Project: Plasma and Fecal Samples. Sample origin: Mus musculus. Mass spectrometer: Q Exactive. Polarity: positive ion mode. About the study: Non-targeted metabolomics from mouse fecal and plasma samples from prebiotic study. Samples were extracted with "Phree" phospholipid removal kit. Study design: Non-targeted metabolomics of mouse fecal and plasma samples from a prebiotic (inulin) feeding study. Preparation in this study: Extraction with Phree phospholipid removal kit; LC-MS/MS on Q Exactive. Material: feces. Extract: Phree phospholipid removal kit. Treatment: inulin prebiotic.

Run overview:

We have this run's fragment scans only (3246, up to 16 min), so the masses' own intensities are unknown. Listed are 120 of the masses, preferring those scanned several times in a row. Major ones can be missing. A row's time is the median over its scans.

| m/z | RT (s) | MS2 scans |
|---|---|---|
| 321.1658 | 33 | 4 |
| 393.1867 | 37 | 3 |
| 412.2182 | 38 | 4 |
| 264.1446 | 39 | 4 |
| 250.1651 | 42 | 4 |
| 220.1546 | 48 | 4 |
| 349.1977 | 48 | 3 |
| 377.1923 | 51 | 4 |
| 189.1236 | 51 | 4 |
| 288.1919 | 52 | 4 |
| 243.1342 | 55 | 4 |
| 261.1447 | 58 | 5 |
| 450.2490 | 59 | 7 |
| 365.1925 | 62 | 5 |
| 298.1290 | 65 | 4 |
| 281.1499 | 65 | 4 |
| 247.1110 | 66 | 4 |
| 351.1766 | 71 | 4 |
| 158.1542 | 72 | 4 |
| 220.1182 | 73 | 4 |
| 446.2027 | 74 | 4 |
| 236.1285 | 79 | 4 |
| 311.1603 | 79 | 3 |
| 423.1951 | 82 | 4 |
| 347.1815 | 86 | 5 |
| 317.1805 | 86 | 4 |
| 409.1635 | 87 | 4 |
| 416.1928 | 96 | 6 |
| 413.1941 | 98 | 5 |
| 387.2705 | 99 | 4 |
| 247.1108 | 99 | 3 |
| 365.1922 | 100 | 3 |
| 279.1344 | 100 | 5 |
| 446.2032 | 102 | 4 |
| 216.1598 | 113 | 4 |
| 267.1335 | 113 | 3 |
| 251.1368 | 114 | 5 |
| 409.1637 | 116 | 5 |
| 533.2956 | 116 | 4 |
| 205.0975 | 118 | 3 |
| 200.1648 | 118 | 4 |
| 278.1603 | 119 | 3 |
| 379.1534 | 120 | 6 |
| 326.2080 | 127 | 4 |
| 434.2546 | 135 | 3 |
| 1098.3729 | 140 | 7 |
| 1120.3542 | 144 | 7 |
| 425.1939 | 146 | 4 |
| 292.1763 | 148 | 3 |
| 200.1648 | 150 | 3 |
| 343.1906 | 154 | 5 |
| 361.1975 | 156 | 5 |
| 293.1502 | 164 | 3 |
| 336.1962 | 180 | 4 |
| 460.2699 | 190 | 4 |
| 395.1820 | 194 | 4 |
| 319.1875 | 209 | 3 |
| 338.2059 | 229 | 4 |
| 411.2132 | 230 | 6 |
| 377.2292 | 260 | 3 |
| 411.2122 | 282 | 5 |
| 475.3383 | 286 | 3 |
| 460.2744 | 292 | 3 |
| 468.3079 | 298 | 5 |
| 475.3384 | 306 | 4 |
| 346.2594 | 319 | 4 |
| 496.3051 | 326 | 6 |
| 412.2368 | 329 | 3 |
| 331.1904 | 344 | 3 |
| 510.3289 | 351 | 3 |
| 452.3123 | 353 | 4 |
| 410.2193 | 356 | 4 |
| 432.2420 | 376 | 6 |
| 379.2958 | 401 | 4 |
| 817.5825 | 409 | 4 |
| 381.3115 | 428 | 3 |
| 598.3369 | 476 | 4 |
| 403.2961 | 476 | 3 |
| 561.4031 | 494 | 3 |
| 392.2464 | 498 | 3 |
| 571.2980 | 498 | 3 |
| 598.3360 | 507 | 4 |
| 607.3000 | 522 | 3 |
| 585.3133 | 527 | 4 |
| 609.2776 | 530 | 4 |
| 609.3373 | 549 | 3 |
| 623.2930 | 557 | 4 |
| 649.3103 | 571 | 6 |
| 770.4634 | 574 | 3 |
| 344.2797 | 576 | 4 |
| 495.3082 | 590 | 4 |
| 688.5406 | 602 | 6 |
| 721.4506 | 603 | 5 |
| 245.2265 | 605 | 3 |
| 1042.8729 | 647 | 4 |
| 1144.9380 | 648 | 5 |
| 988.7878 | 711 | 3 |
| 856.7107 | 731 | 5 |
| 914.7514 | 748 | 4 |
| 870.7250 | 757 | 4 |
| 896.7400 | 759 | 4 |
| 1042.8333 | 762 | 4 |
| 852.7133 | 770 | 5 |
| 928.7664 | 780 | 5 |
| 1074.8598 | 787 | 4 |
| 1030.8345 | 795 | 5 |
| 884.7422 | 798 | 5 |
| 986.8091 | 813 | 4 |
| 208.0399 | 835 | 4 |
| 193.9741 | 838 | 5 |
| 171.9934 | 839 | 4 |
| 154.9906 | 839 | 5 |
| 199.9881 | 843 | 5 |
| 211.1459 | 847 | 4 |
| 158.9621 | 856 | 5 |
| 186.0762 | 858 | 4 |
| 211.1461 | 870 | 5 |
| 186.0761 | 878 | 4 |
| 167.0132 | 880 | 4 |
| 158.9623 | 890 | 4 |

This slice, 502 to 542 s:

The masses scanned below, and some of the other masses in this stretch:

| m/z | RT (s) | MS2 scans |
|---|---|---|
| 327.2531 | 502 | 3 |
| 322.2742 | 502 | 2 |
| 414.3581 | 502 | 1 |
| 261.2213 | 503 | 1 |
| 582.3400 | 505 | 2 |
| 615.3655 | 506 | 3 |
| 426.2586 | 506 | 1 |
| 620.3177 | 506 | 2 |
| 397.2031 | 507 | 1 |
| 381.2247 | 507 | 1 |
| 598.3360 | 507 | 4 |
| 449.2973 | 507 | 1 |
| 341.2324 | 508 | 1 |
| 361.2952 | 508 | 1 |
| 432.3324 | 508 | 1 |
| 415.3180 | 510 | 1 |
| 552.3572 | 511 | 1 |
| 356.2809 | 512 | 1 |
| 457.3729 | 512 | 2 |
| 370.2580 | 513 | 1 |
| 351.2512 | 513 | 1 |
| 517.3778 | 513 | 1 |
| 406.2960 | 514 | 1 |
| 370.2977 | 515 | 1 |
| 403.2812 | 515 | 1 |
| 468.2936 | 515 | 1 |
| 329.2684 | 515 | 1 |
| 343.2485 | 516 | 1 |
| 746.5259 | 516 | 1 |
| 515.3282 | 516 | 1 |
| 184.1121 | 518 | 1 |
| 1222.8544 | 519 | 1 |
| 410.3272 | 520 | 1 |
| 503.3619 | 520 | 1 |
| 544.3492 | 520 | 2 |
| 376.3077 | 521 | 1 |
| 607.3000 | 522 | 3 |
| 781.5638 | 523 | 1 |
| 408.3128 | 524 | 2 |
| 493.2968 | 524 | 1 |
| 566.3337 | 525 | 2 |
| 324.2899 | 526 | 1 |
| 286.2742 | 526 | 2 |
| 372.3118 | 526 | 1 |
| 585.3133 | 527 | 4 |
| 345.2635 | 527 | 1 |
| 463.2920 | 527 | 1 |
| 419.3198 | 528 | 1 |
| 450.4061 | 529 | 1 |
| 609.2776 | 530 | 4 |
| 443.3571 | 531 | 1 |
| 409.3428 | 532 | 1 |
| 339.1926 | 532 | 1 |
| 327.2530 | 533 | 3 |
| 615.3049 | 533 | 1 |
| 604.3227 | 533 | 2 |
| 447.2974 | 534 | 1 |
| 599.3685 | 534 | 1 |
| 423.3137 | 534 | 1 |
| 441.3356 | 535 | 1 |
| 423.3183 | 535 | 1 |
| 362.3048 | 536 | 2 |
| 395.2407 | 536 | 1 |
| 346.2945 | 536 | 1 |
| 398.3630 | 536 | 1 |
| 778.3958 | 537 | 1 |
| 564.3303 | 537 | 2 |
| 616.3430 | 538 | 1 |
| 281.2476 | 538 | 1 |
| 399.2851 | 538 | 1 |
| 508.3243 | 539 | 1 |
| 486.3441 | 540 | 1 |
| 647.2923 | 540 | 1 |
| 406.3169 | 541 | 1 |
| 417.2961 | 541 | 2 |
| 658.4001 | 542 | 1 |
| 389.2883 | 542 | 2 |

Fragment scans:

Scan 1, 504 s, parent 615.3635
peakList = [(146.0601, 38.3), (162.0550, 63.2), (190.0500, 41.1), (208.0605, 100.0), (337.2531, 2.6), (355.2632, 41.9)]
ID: Ion formula probably C34H51N2O8+. Estimated probability 0.65.
Peak assignments: 146.0601 C9H8NO+; 162.0550 C9H8NO2+; 190.0500 C10H8NO3+; 208.0605 C10H10NO4+; 355.2632 C24H35O2+

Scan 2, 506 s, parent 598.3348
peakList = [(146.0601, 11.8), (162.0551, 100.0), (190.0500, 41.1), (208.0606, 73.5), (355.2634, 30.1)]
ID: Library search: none. Ranked ion formulas (unconfirmed): C27H53NO11P+, score 0.67; C32H49NNaO8+, score 0.08. If right, neutral C27H52NO11P, [M+H]+. Assuming C27H53NO11P+: assigned ions: 355.2634 C24H35O2+, 208.0606 C10H10NO4+, 190.0500 C10H8NO3+, 162.0551 C9H8NO2+, 146.0601 C9H8NO+.

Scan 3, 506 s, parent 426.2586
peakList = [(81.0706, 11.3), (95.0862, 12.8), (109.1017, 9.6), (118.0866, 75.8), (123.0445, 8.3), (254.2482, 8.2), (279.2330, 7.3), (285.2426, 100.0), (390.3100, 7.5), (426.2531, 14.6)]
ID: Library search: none. Formula: undetermined. By mass alone: 123.0445 C7H7O2+, 118.0866 C5H12NO2+, 109.1017 C8H13+, 95.0862 C7H11+, 81.0706 C6H9+.

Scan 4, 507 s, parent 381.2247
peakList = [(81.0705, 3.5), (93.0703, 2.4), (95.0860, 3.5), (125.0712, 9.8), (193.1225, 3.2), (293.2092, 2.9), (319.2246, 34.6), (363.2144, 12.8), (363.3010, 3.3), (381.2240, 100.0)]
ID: Likely formula C19H34O6 ([M+Na]+, ion C19H34NaO6+). Estimated probability 0.92.
Peak assignments: 81.0705 C6H9+; 93.0703 C7H9+; 95.0860 C7H11+; 193.1225 C12H17O2+; 293.2092 C16H30NaO3+ (C3H4O3 lost); 319.2246 C18H32NaO3+ (CH2O3 lost); 363.2144 C19H32NaO5+ (H2O lost); 381.2240 C19H34NaO6+ precursor

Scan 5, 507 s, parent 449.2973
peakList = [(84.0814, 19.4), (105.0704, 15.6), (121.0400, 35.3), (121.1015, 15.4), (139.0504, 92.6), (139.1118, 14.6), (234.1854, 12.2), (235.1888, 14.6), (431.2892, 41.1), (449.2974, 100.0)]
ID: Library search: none. Formula: undetermined. By mass alone: 139.0504 C6H7N2O2+, 121.1015 C9H13+, 105.0704 C8H9+, 84.0814 C5H10N+.

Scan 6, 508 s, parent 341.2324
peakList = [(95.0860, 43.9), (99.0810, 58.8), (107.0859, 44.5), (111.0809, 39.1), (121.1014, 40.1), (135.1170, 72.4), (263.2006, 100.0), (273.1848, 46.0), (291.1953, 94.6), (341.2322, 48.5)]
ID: Ion formula probably C19H33O5+. Estimated probability 0.78.
Peak assignments: 95.0860 C7H11+; 99.0810 C6H11O+; 107.0859 C8H11+; 111.0809 C7H11O+; 121.1014 C9H13+; 135.1170 C10H15+; 263.2006 C17H27O2+ (C2H6O3 lost); 273.1848 C18H25O2+; 291.1953 C18H27O3+; 341.2322 C19H33O5+ precursor

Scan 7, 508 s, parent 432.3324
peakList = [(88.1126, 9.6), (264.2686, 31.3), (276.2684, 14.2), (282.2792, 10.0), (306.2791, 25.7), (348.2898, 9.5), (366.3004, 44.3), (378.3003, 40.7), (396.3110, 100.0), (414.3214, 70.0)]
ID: Likely formula C23H45NO6 ([M+H]+, ion C23H46NO6+). Estimated probability 0.78.
Peak assignments: 88.1126 C5H14N+; 264.2686 C18H34N+; 282.2792 C18H36NO+; 306.2791 C20H36NO+; 348.2898 C22H38NO2+; 366.3004 C22H40NO3+; 378.3003 C23H40NO3+ (3 H2O lost); 396.3110 C23H42NO4+ (2 H2O lost); 414.3214 C23H44NO5+ (H2O lost)

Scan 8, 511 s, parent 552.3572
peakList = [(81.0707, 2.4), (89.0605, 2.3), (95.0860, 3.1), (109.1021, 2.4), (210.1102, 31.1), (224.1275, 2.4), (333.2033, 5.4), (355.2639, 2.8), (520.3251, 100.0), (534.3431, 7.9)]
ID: Ion formula probably C27H53NO8P+. The selected precursor is its M+2 isotope peak.

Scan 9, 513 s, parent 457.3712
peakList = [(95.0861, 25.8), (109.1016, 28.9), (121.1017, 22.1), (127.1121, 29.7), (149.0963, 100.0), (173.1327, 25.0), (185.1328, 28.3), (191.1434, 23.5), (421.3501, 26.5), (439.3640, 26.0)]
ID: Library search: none. Ranked ion formulas (unconfirmed): C27H53O3S+, score 0.58. If right, neutral C27H52O3S, [M+H]+. Assuming C27H53O3S+: assigned product ions: 421.3501 C27H49OS+, 191.1434 C13H19O+, 185.1328 C14H17+, 173.1327 C13H17+, 149.0963 C10H13O+, 127.1121 C8H15O+, 121.1017 C9H13+, 109.1016 C8H13+, 95.0861 C7H11+. Mass differences fit 2 H2O to 421.3501.

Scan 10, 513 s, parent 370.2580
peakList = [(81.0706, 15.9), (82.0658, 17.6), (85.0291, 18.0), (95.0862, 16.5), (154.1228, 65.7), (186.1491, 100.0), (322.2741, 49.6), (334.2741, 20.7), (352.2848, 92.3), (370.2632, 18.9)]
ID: Likely formula C20H35NO5 ([M+H]+, ion C20H36NO5+). Estimated probability 0.96.
Possible structures for C20H35NO5 [M+H]+ (probability): COC(=O)CC1(CNC(=O)CCCCCCCCC(=O)O)CCCCC1 (in silico), p=0.12; other, p=0.88
Peak assignments: 81.0706 C6H9+; 82.0658 C5H8N+; 85.0291 C4H5O2+; 95.0862 C7H11+; 154.1228 C9H16NO+; 186.1491 C10H20NO2+; 370.2632 C20H36NO5+ precursor

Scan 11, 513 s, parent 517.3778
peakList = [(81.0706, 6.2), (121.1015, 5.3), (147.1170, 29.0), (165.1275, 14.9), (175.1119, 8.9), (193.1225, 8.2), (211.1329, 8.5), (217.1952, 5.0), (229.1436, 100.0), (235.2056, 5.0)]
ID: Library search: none. Formula: undetermined. By mass alone: 147.1170 C11H15+, 121.1015 C9H13+, 81.0706 C6H9+.

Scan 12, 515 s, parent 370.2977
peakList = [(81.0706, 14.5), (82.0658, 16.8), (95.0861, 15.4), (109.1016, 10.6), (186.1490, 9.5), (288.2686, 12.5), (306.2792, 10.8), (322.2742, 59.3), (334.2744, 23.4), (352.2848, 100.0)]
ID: Ion formula probably C21H40NO4+. Estimated probability 0.79.
Peak assignments: 81.0706 C6H9+; 82.0658 C5H8N+; 95.0861 C7H11+; 109.1016 C8H13+; 186.1490 C10H20NO2+; 288.2686 C20H34N+; 306.2792 C20H36NO+ (CH2O2 + H2O lost); 322.2742 C20H36NO2+ (CH4O2 lost); 334.2744 C21H36NO2+ (2 H2O lost); 352.2848 C21H38NO3+ (H2O lost)

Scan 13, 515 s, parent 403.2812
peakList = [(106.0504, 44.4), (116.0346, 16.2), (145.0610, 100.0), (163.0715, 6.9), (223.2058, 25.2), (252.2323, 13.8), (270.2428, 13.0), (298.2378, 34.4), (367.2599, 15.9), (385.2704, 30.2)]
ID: Likely formula C20H38N2O6 ([M+H]+, ion C20H39N2O6+). Estimated probability 0.99.
Possible structures for C20H38N2O6 [M+H]+ (probability): CC(C)CCCCCCCCCC(O)CC(=O)NCC(=O)NC(CO)C(=O)O (in silico), p=0.12; CCCCCCCCCCCCC(O)CC(=O)NCC(=O)NC(CO)C(=O)O (in silico), p=0.06; other, p=0.82
Peak assignments: 106.0504 C3H8NO3+; 116.0346 C4H6NO3+; 145.0610 C5H9N2O3+; 163.0715 C5H11N2O4+; 223.2058 C15H27O+; 252.2323 C16H30NO+; 270.2428 C16H32NO2+; 298.2378 C17H32NO3+; 367.2599 C20H35N2O4+ (2 H2O lost); 385.2704 C20H37N2O5+ (H2O lost)

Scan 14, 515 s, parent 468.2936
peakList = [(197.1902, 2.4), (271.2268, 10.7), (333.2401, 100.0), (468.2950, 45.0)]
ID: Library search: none. Ranked ion formulas (unconfirmed): C23H43NNaO7+, score 0.42.

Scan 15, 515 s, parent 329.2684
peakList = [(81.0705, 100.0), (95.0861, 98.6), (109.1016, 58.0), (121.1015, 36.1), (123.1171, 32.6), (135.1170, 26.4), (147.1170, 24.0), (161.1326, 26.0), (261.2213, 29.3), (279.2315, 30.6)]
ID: Tentatively the lipid FA 18:1;O2 methyl ester (C19H36O4, [M+H]+). Estimated probability 0.58.
Peak assignments: 81.0705 C6H9+; 95.0861 C7H11+; 109.1016 C8H13+; 121.1015 C9H13+; 123.1171 C9H15+; 135.1170 C10H15+; 147.1170 C11H15+; 161.1326 C12H17+; 261.2213 C18H29O+; 279.2315 C18H31O2+

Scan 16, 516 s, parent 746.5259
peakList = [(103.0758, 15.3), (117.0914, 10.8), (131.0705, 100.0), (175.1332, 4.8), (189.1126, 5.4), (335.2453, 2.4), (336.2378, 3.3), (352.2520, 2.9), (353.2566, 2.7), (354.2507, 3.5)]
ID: Likely formula C36H72O14 ([M+NH4]+, ion C36H76NO14+). Estimated probability 0.74.
Possible structures for C36H72O14 [M+NH4]+ (probability): CC(O)COC(C)COC(C)COC(C)COC(C)COC(C)COC(C)COC(C)COC(C)COC(C)COC(C)COC(C)C(=O)O (in silico), p=0.10; CC(O)COC(C)COC(C)COC(C)COC(C)COC(C)COC(C)COC(C)COC(C)COC(C)COC(C)COCCC(=O)O, p=0.05; other, p=0.85
Peak assignments: 103.0758 C5H11O2+; 117.0914 C6H13O2+; 131.0705 C6H11O3+; 175.1332 C9H19O3+; 189.1126 C9H17O4+

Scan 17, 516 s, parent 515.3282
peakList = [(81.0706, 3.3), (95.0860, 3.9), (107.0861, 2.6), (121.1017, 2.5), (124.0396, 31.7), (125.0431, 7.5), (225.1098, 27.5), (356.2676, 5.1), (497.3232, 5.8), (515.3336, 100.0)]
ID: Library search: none. Formula: undetermined. By mass alone: 124.0396 C6H6NO2+, 121.1017 C9H13+, 107.0861 C8H11+, 95.0860 C7H11+, 81.0706 C6H9+.

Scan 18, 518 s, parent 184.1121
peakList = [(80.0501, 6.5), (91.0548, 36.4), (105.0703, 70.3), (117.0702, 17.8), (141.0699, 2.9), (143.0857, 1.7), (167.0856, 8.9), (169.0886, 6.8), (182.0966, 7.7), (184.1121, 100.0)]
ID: The ion is C13H14N+. Estimated probability 0.99.
Peak assignments: 80.0501 C5H6N+; 91.0548 C7H7+ (C6H7N lost); 105.0703 C8H9+ (C5H5N lost); 117.0702 C9H9+ (C4H5N lost); 141.0699 C11H9+ (C2H5N lost); 167.0856 C13H11+ (NH3 lost); 184.1121 C13H14N+ precursor

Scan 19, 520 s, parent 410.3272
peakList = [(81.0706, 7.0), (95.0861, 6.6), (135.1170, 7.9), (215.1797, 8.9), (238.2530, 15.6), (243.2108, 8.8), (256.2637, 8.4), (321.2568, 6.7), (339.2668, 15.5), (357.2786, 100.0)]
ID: Tentative: Deoxycholic acid (C24H40O4, [M+NH4]+), CC(CCC(=O)O)C1CCC2C3CCC4CC(O)CCC4(C)C3CC(O)C12C, or a close isomer. Alternative with the same formula: ChenoDeoxyCholic acid (CC(CCC(=O)O)C1CCC2C3C(O)CC4CC(O)CCC4(C)C3CCC12C).
Peak assignments: 81.0706 C6H9+; 95.0861 C7H11+; 135.1170 C10H15+; 215.1797 C16H23+; 321.2568 C24H33+; 357.2786 C24H37O2+ (2 H2O + NH3 lost)

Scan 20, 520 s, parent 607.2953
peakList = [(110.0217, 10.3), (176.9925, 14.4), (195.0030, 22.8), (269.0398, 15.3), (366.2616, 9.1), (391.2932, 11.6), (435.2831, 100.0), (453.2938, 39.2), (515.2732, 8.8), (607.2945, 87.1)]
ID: Ion formula probably C25H49N2NaO11P+. Estimated probability 0.70.
Peak assignments: 110.0217 C3H5NNaO2+; 176.9925 C3H7NaO5P+; 195.0030 C3H9NaO6P+; 366.2616 C19H37NNaO4+; 391.2932 C21H40N2NaO3+; 435.2831 C22H40N2NaO5+; 453.2938 C22H42N2NaO6+; 607.2945 C25H49N2NaO11P+ precursor

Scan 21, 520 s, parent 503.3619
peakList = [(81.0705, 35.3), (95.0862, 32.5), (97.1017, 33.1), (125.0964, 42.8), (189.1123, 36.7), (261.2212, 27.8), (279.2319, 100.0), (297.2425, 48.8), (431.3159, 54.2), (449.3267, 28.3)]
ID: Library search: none. Formula: undetermined. By mass alone: 125.0964 C8H13O+, 97.1017 C7H13+, 95.0862 C7H11+, 81.0705 C6H9+.

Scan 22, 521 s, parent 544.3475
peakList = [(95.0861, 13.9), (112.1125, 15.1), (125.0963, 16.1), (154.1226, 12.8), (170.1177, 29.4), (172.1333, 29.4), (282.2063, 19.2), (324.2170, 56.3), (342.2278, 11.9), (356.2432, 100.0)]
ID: Likely formula C28H49NO9 ([M+H]+, ion C28H50NO9+). Estimated probability 0.74.
Peak assignments: 95.0861 C7H11+; 112.1125 C7H14N+; 125.0963 C8H13O+; 154.1226 C9H16NO+; 170.1177 C9H16NO2+; 172.1333 C9H18NO2+; 282.2063 C16H28NO3+; 324.2170 C18H30NO4+; 342.2278 C18H32NO5+; 356.2432 C19H34NO5+

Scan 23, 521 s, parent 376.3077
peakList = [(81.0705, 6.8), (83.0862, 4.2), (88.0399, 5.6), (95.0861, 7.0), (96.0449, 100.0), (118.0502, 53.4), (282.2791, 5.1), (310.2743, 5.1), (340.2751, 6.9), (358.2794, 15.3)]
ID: Ion formula probably C20H42NO5+. This scan alone may not settle the call. Estimated probability 0.66.
Possible structures for C20H41NO5 [M+H]+ (probability): CCCCCCCCCCCCCCC(O)C(O)C(CO)NCC(=O)O (in silico), p=0.12; other, p=0.88
Peak assignments: 81.0705 C6H9+; 83.0862 C6H11+; 88.0399 C3H6NO2+; 95.0861 C7H11+; 96.0449 C5H6NO+; 118.0502 C4H8NO3+; 282.2791 C18H36NO+ (C2H6O4 lost); 310.2743 C19H36NO2+

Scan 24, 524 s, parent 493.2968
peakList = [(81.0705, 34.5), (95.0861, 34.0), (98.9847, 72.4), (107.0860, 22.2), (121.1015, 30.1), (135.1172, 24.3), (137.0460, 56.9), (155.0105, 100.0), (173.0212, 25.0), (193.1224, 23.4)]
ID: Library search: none. Formula: undetermined. By mass alone: 137.0460 C5H5N4O+, 135.1172 C10H15+, 121.1015 C9H13+, 107.0860 C8H11+, 95.0861 C7H11+, 81.0705 C6H9+.

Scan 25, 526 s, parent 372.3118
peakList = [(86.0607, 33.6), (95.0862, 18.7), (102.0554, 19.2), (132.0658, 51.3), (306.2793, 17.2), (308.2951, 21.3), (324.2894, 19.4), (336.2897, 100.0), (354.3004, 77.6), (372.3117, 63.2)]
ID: The ion is C21H42NO4+. Estimated probability 1.00.
Peak assignments: 86.0607 C4H8NO+; 95.0862 C7H11+; 102.0554 C4H8NO2+; 132.0658 C5H10NO3+; 306.2793 C20H36NO+; 308.2951 C20H38NO+ (CH2O2 + H2O lost); 324.2894 C20H38NO2+ (CH4O2 lost); 336.2897 C21H38NO2+ (2 H2O lost); 354.3004 C21H40NO3+ (H2O lost); 372.3117 C21H42NO4+ precursor

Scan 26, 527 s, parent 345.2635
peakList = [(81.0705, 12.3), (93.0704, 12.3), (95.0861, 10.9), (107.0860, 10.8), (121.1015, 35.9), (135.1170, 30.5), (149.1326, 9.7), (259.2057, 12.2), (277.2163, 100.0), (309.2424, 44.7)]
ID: Likely formula C19H36O5 ([M+H]+, ion C19H37O5+). Estimated probability 0.99.
Peak assignments: 81.0705 C6H9+; 93.0704 C7H9+; 95.0861 C7H11+; 107.0860 C8H11+; 121.1015 C9H13+; 135.1170 C10H15+; 149.1326 C11H17+; 259.2057 C18H27O+; 277.2163 C18H29O2+; 309.2424 C19H33O3+ (2 H2O lost)

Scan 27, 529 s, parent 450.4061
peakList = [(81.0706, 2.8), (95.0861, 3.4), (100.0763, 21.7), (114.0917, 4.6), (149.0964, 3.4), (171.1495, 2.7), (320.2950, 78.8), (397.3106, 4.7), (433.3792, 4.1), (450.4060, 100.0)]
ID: Likely formula C27H51N3O2 ([M+H]+, ion C27H52N3O2+). Estimated probability 0.96.
Peak assignments: 95.0861 C7H11+; 100.0763 C5H10NO+; 114.0917 C6H12NO+; 149.0964 C10H13O+; 320.2950 C21H38NO+; 433.3792 C27H49N2O2+ (NH3 lost); 450.4060 C27H52N3O2+ precursor

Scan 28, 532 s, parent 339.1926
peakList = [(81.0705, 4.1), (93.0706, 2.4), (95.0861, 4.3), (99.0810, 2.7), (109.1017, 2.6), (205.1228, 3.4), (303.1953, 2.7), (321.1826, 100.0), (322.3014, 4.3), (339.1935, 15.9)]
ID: Likely formula C20H28O3 ([M+Na]+, ion C20H28NaO3+). Estimated probability 0.96.
Possible structures for C20H28O3 [M+Na]+ (probability): CC(C)(O)c1ccc2c(c1)CCC1C(C)(C(=O)O)CCCC21C, p=0.07; CC(C)c1ccc2c(c1)C(O)CC1C(C)(C(=O)O)CCCC21C, p=0.04; other, p=0.89
Peak assignments: 81.0705 C6H9+; 95.0861 C7H11+; 321.1826 C20H26NaO2+ (H2O lost); 339.1935 C20H28NaO3+ precursor

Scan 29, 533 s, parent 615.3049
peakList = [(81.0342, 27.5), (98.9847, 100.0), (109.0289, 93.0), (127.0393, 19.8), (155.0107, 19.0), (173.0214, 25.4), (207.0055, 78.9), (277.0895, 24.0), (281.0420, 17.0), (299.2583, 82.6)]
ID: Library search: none. Formula: undetermined. By mass alone: 127.0393 C6H7O3+, 109.0289 C6H5O2+, 81.0342 C5H5O+.

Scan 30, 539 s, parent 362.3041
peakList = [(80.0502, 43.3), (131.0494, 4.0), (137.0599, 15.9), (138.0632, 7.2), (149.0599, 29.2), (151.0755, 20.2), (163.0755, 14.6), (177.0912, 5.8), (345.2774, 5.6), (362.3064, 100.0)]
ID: The ion is C23H40NO2+. Estimated probability 0.99.
Peak assignments: 80.0502 C5H6N+; 131.0494 C9H7O+; 137.0599 C8H9O2+; 149.0599 C9H9O2+; 151.0755 C9H11O2+; 163.0755 C10H11O2+; 177.0912 C11H13O2+; 362.3064 C23H40NO2+ precursor

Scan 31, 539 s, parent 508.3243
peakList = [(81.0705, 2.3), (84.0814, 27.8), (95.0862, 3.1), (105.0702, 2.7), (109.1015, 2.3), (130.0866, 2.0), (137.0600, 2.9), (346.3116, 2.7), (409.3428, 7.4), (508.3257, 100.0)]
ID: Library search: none. Ranked ion formulas (unconfirmed): C26H47NNaO7+, score 0.12. By mass alone: 130.0866 C6H12NO2+, 109.1015 C8H13+, 105.0702 C8H9+, 95.0862 C7H11+, 84.0814 C5H10N+, 81.0705 C6H9+.

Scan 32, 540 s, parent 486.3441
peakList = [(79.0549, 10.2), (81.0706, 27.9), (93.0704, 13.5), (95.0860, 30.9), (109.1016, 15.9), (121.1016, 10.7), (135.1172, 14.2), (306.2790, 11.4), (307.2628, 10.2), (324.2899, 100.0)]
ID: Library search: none. Ranked ion formulas (unconfirmed): C26H48NO7+, score 0.39. By mass alone: 135.1172 C10H15+, 121.1016 C9H13+, 109.1016 C8H13+, 95.0860 C7H11+, 93.0704 C7H9+, 81.0706 C6H9+, 79.0549 C6H7+.

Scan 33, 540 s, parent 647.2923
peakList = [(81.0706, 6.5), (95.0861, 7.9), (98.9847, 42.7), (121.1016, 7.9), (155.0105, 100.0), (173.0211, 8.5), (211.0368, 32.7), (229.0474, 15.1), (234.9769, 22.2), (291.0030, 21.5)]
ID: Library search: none. Formula: undetermined. By mass alone: 121.1016 C9H13+, 95.0861 C7H11+, 81.0706 C6H9+.

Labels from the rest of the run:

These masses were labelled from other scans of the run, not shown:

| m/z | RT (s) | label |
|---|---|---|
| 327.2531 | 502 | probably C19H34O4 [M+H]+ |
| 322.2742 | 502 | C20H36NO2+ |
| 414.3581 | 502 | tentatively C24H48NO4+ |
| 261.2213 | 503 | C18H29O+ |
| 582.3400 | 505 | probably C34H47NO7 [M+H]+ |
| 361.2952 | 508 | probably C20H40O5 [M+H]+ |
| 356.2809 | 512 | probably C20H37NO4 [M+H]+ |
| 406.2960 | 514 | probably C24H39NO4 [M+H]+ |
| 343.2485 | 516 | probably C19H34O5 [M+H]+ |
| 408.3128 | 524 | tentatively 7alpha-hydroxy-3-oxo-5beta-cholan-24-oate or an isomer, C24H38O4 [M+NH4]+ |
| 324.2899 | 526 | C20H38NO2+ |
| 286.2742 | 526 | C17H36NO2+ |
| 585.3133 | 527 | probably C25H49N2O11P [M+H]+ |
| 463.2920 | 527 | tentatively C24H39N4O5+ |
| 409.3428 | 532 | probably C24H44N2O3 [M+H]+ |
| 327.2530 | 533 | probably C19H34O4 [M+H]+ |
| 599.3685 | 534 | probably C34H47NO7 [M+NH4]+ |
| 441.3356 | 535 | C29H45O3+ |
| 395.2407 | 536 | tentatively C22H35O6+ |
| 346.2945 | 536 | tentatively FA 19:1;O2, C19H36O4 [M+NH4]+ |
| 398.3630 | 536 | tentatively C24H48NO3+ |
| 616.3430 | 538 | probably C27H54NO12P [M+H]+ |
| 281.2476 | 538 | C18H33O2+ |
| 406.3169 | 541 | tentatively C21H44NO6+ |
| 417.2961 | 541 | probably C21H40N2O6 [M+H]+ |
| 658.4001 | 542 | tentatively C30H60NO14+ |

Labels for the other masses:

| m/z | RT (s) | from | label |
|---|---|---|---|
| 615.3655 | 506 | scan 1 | tentatively C34H51N2O8+ |
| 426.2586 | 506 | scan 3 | not assigned |
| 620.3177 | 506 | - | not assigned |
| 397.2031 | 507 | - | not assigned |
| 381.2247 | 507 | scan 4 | probably C19H34O6 [M+Na]+ |
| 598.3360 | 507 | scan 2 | not assigned |
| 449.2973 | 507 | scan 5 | not assigned |
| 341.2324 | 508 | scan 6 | tentatively C19H33O5+ |
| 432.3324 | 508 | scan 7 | probably C23H45NO6 [M+H]+ |
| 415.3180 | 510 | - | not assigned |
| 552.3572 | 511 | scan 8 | perhaps an isotope peak of C27H53NO8P+ |
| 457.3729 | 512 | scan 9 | not assigned |
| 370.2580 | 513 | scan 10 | probably C20H35NO5 [M+H]+ |
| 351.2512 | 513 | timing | probably [M+Na]+ of the molecule that gives 329.2684 (tentatively FA 18:1;O2 methyl ester) |
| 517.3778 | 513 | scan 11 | not assigned |
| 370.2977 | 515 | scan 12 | tentatively C21H40NO4+ |
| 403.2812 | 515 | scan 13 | probably C20H38N2O6 [M+H]+ |
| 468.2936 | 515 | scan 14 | not assigned |
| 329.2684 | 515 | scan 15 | tentatively FA 18:1;O2 methyl ester, C19H36O4 [M+H]+ |
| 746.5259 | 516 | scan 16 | probably C36H72O14 [M+NH4]+ |
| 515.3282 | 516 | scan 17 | not assigned |
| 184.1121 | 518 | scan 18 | C13H14N+ |
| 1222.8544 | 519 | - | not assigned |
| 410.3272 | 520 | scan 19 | tentatively Deoxycholic acid or an isomer, C24H40O4 [M+NH4]+ |
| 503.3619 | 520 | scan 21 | not assigned |
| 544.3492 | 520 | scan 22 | probably C28H49NO9 [M+H]+ |
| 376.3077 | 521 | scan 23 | tentatively C20H42NO5+ |
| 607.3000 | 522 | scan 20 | tentatively C25H49N2NaO11P+ |
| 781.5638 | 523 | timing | probably [2M+H]+ of the molecule that gives 408.3128 (tentatively 7alpha-hydroxy-3-oxo-5beta-cholan-24-oate or an isomer) |
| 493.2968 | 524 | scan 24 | not assigned |
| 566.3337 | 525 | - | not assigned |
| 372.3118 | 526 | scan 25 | C21H42NO4+ |
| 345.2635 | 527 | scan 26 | probably C19H36O5 [M+H]+ |
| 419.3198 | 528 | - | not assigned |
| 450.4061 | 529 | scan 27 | probably C27H51N3O2 [M+H]+ |
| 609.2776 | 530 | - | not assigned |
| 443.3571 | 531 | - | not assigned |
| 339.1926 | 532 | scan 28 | probably C20H28O3 [M+Na]+ |
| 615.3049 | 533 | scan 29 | not assigned |
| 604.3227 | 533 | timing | probably [M+Na]+ of the molecule that gives 599.3685 (C34H47NO7) |
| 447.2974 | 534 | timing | probably [M+K]+ of the molecule that gives 409.3428 (C24H44N2O3) |
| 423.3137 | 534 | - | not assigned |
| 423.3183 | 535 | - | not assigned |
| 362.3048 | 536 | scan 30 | C23H40NO2+ |
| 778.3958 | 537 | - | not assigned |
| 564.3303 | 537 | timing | probably [M+H-H2O]+ of the molecule that gives 599.3685 (C34H47NO7) |
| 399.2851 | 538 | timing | probably [M+H-H2O]+ of the molecule that gives 417.2961 (C21H40N2O6) |
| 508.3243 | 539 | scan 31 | not assigned |
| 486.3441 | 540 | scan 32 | not assigned |
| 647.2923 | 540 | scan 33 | not assigned |
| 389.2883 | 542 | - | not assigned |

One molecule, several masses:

- At 515 s, 2 masses probably come from one molecule, tentatively FA 18:1;O2 methyl ester (C19H36O4): 329.2684 [M+H]+ and 351.2512 [M+Na]+.
- At 524 s, 2 masses probably come from one molecule, tentatively 7alpha-hydroxy-3-oxo-5beta-cholan-24-oate or an isomer (C24H38O4): 408.3128 [M+NH4]+ and 781.5638 [2M+H]+.
- At 532 s, 2 masses probably come from one molecule, C24H44N2O3: 409.3428 [M+H]+ and 447.2974 [M+K]+.
- At 534 s, 3 masses probably come from one molecule, C34H47NO7: 599.3685 [M+NH4]+, 604.3227 [M+Na]+ and 564.3303 [M+H-H2O]+.
- At 541 s, 2 masses probably come from one molecule, C21H40N2O6: 417.2961 [M+H]+ and 399.2851 [M+H-H2O]+.